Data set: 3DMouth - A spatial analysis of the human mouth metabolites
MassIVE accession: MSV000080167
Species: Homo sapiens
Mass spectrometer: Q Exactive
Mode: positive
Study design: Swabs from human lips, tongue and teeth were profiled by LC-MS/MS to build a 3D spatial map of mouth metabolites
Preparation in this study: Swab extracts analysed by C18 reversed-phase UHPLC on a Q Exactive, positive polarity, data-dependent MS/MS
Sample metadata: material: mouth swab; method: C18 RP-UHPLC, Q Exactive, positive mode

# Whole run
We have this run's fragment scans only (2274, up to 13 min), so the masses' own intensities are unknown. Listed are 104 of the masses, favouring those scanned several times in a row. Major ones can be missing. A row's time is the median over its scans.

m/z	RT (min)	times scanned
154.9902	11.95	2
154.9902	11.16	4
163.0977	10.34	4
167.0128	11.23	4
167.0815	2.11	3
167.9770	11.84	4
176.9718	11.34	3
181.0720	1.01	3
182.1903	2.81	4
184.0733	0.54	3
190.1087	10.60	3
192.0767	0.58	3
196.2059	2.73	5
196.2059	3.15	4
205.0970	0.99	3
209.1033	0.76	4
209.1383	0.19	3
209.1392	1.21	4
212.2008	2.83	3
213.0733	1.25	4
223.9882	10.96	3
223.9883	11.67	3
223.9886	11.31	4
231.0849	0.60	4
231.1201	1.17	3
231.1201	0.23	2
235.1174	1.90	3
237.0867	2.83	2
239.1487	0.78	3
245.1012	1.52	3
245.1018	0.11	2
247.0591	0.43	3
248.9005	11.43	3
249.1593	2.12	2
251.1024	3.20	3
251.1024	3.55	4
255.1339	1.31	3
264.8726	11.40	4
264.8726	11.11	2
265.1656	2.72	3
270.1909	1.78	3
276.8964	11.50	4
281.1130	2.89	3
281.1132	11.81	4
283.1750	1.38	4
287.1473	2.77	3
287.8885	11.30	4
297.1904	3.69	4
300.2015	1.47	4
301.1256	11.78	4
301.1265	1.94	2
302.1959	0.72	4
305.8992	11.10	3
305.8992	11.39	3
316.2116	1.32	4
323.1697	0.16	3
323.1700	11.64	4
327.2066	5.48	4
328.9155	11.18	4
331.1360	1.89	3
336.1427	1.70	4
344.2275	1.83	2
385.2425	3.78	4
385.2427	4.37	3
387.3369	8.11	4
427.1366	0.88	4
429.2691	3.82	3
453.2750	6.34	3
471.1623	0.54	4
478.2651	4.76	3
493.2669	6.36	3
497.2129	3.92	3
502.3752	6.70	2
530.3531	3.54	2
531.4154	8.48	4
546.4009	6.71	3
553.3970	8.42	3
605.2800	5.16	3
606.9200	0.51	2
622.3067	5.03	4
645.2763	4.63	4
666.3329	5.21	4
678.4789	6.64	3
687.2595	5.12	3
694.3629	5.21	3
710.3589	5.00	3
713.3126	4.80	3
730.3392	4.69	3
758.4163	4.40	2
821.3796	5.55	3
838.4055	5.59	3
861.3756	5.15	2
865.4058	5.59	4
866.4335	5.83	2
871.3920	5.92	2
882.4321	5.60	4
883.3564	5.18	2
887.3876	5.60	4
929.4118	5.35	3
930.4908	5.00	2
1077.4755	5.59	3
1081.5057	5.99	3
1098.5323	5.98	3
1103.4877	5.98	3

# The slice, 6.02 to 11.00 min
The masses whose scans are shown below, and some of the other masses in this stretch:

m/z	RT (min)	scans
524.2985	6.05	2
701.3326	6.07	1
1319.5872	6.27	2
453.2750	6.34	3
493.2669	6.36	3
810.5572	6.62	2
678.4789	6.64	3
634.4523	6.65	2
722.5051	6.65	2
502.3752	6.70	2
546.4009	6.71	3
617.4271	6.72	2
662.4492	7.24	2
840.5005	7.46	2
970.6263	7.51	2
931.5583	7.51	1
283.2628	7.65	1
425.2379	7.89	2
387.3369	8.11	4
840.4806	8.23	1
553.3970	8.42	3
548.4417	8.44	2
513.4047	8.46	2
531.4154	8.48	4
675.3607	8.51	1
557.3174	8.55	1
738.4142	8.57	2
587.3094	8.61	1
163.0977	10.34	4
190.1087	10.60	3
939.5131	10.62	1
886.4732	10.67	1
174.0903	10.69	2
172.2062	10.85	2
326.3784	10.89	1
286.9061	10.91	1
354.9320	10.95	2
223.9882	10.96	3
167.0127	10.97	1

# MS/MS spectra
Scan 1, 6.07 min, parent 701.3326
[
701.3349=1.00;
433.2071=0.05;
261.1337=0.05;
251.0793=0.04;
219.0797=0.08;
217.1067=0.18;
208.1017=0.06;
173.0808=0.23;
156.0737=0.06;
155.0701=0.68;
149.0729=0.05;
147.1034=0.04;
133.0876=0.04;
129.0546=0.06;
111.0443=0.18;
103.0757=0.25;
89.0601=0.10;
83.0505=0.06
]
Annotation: By mass alone: 103.0757 C5H11O2+, 89.0601 C4H9O2+.

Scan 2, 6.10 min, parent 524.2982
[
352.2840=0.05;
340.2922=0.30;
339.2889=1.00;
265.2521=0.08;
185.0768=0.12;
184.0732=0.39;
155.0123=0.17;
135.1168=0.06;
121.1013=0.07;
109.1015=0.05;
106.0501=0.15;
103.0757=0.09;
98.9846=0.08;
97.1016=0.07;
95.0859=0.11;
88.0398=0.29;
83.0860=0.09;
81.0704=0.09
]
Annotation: Likely the lipid LPS 18:1 (C24H46NO9P, [M+H]+).
Annotated peaks:
  352.2840 C21H38NO3+ (loss of C3H9O6P)
  339.2889 C21H39O3+ (loss of C3H8NO6P)
  265.2521 C18H33O+
  184.0732 C5H15NO4P+
  135.1168 C10H15+
  121.1013 C9H13+
  109.1015 C8H13+
  106.0501 C3H8NO3+
  103.0757 C5H11O2+
  98.9846 H4O4P+
  97.1016 C7H13+
  95.0859 C7H11+
  88.0398 C3H6NO2+
  83.0860 C6H11+
  81.0704 C6H9+

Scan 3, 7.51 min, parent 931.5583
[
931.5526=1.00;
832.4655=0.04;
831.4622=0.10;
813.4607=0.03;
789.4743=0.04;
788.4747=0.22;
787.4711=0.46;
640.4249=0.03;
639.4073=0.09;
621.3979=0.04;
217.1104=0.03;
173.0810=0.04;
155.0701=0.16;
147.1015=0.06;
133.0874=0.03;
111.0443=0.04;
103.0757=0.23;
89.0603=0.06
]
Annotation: By mass alone: 103.0757 C5H11O2+, 89.0603 C4H9O2+.

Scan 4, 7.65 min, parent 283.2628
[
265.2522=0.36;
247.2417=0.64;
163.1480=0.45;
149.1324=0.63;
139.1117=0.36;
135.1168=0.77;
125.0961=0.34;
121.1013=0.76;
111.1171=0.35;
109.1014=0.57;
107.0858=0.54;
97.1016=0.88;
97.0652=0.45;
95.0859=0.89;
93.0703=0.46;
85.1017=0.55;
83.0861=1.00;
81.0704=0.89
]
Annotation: Likely formula C18H34O2 ([M+H]+, ion C18H35O2+).
Annotated peaks:
  265.2522 C18H33O+ (loss of H2O)
  247.2417 C18H31+ (loss of 2 H2O)
  149.1324 C11H17+
  139.1117 C9H15O+ (loss of C9H20O)
  135.1168 C10H15+
  125.0961 C8H13O+ (loss of C10H22O)
  121.1013 C9H13+
  111.1171 C8H15+ (loss of C10H20O2)
  109.1014 C8H13+ (loss of C10H22O2)
  107.0858 C8H11+
  97.1016 C7H13+ (loss of C11H22O2)
  97.0652 C6H9O+ (loss of C12H26O)
  95.0859 C7H11+ (loss of C11H24O2)
  93.0703 C7H9+
  85.1017 C6H13+ (loss of C12H22O2)
  83.0861 C6H11+
  81.0704 C6H9+

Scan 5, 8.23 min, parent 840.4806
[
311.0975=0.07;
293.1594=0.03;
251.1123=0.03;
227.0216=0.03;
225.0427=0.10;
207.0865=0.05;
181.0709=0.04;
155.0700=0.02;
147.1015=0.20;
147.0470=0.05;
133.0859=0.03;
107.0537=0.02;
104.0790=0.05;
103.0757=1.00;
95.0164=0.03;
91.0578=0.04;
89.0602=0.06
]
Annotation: By mass alone: 103.0757 C5H11O2+, 89.0602 C4H9O2+.

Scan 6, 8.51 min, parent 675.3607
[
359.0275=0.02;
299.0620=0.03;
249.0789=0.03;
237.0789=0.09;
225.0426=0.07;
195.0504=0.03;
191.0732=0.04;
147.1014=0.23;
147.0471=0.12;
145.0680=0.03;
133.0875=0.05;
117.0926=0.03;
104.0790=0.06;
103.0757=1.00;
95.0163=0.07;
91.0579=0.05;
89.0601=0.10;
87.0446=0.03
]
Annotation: By mass alone: 103.0757 C5H11O2+, 89.0601 C4H9O2+.

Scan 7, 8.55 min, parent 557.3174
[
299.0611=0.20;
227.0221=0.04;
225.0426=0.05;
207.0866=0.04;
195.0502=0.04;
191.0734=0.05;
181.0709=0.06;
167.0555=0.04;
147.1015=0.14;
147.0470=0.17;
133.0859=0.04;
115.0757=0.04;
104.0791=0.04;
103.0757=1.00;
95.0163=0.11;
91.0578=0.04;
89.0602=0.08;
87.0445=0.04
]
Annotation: By mass alone: 103.0757 C5H11O2+, 89.0602 C4H9O2+.

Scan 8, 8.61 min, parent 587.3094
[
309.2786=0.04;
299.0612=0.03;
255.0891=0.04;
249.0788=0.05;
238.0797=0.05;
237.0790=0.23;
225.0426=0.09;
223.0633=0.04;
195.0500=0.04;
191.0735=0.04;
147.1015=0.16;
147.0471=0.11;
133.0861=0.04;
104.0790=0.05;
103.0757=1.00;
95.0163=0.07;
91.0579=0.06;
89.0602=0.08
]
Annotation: By mass alone: 103.0757 C5H11O2+, 89.0602 C4H9O2+.

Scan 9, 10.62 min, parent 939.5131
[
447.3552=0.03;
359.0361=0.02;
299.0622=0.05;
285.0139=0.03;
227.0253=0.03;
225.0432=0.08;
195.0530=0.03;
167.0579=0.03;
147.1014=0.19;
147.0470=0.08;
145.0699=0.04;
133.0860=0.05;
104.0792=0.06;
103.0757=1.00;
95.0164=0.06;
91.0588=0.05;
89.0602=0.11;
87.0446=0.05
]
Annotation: By mass alone: 103.0757 C5H11O2+, 89.0602 C4H9O2+, 87.0446 C4H7O2+.

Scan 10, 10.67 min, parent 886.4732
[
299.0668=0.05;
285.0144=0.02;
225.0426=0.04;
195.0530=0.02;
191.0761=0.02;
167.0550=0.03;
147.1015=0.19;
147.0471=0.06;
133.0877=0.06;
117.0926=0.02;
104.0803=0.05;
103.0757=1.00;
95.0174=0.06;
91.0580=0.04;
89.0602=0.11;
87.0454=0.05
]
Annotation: By mass alone: 103.0757 C5H11O2+, 89.0602 C4H9O2+.

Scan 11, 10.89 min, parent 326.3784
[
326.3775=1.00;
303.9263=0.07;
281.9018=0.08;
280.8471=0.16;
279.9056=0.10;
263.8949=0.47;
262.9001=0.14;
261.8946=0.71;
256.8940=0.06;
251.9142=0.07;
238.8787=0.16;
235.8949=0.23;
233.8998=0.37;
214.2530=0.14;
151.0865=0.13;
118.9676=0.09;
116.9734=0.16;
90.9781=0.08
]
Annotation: Best ion formula, uncertain: C22H48N+. The call may need more than this one scan. Some main peaks are unassigned, so the spectrum may be mixed.

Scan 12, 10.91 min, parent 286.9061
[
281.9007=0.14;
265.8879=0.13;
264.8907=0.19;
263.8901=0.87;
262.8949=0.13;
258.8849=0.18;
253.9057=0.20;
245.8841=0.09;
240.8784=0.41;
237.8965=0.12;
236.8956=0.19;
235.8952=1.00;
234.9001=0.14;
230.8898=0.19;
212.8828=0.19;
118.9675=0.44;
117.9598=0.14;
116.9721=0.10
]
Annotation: Reads as inorganic or metal-containing ion.

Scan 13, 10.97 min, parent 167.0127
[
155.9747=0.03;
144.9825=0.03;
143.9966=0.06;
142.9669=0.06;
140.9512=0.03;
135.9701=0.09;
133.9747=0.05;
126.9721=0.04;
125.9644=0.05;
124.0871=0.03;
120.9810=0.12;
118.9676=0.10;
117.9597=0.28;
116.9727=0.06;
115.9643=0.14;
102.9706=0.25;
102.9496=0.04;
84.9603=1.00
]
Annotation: Reads as inorganic or metal-containing ion.

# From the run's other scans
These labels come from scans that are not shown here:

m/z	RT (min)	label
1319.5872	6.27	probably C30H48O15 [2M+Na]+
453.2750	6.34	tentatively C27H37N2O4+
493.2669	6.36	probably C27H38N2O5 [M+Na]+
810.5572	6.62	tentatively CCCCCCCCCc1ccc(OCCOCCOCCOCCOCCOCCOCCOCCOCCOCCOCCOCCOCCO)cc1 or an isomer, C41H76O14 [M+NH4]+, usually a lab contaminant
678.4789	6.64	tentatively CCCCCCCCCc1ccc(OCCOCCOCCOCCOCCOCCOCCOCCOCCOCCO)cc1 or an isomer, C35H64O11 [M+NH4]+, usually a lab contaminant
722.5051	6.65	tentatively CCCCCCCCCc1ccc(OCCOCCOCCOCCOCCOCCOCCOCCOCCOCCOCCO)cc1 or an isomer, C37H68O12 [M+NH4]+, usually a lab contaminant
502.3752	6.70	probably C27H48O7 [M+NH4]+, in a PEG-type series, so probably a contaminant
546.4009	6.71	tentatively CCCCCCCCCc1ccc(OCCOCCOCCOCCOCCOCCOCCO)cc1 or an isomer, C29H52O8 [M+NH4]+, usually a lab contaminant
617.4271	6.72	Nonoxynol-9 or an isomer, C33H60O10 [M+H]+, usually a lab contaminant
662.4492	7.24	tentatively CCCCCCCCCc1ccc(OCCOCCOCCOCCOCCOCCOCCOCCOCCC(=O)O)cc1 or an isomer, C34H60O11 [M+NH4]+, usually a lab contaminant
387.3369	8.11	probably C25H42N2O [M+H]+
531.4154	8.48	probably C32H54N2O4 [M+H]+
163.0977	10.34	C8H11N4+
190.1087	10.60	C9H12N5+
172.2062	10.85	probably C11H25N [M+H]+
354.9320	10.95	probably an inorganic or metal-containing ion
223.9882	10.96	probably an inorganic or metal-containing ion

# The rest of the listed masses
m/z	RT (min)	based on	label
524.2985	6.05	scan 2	likely LPS 18:1, C24H46NO9P [M+H]+
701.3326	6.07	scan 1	unknown
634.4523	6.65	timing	probably [M+NH4]+ of the molecule that gives 617.4271 (Nonoxynol-9 or an isomer), usually a lab contaminant
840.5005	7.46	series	likely an ethoxylated polymer, one of a series 44.026 Da apart in neutral mass
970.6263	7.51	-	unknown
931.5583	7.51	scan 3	unknown
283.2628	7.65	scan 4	probably C18H34O2 [M+H]+
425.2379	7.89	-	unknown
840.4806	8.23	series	likely an ethoxylated polymer, one of a series 44.026 Da apart in neutral mass
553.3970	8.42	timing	probably [M+Na]+ of the molecule that gives 531.4154 (C32H54N2O4)
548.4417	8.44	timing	probably [M+NH4]+ of the molecule that gives 531.4154 (C32H54N2O4)
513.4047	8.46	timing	probably [M+H-H2O]+ of the molecule that gives 531.4154 (C32H54N2O4)
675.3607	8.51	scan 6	unknown
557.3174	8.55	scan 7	unknown
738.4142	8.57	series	likely an ethoxylated polymer, one of a series 44.026 Da apart in neutral mass
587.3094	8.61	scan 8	unknown
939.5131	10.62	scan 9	unknown
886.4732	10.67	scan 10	unknown
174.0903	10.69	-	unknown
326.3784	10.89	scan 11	tentatively C22H48N+ (the spectrum may be mixed)
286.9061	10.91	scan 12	probably an inorganic or metal-containing ion
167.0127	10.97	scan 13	probably an inorganic or metal-containing ion

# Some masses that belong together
- At 6.72 min, 2 masses probably come from one molecule, Nonoxynol-9 or an isomer (C33H60O10), usually a lab contaminant: 617.4271 [M+H]+ and 634.4523 [M+NH4]+.
- At 8.48 min, 4 masses probably come from one molecule, C32H54N2O4: 531.4154 [M+H]+, 553.3970 [M+Na]+, 548.4417 [M+NH4]+ and 513.4047 [M+H-H2O]+.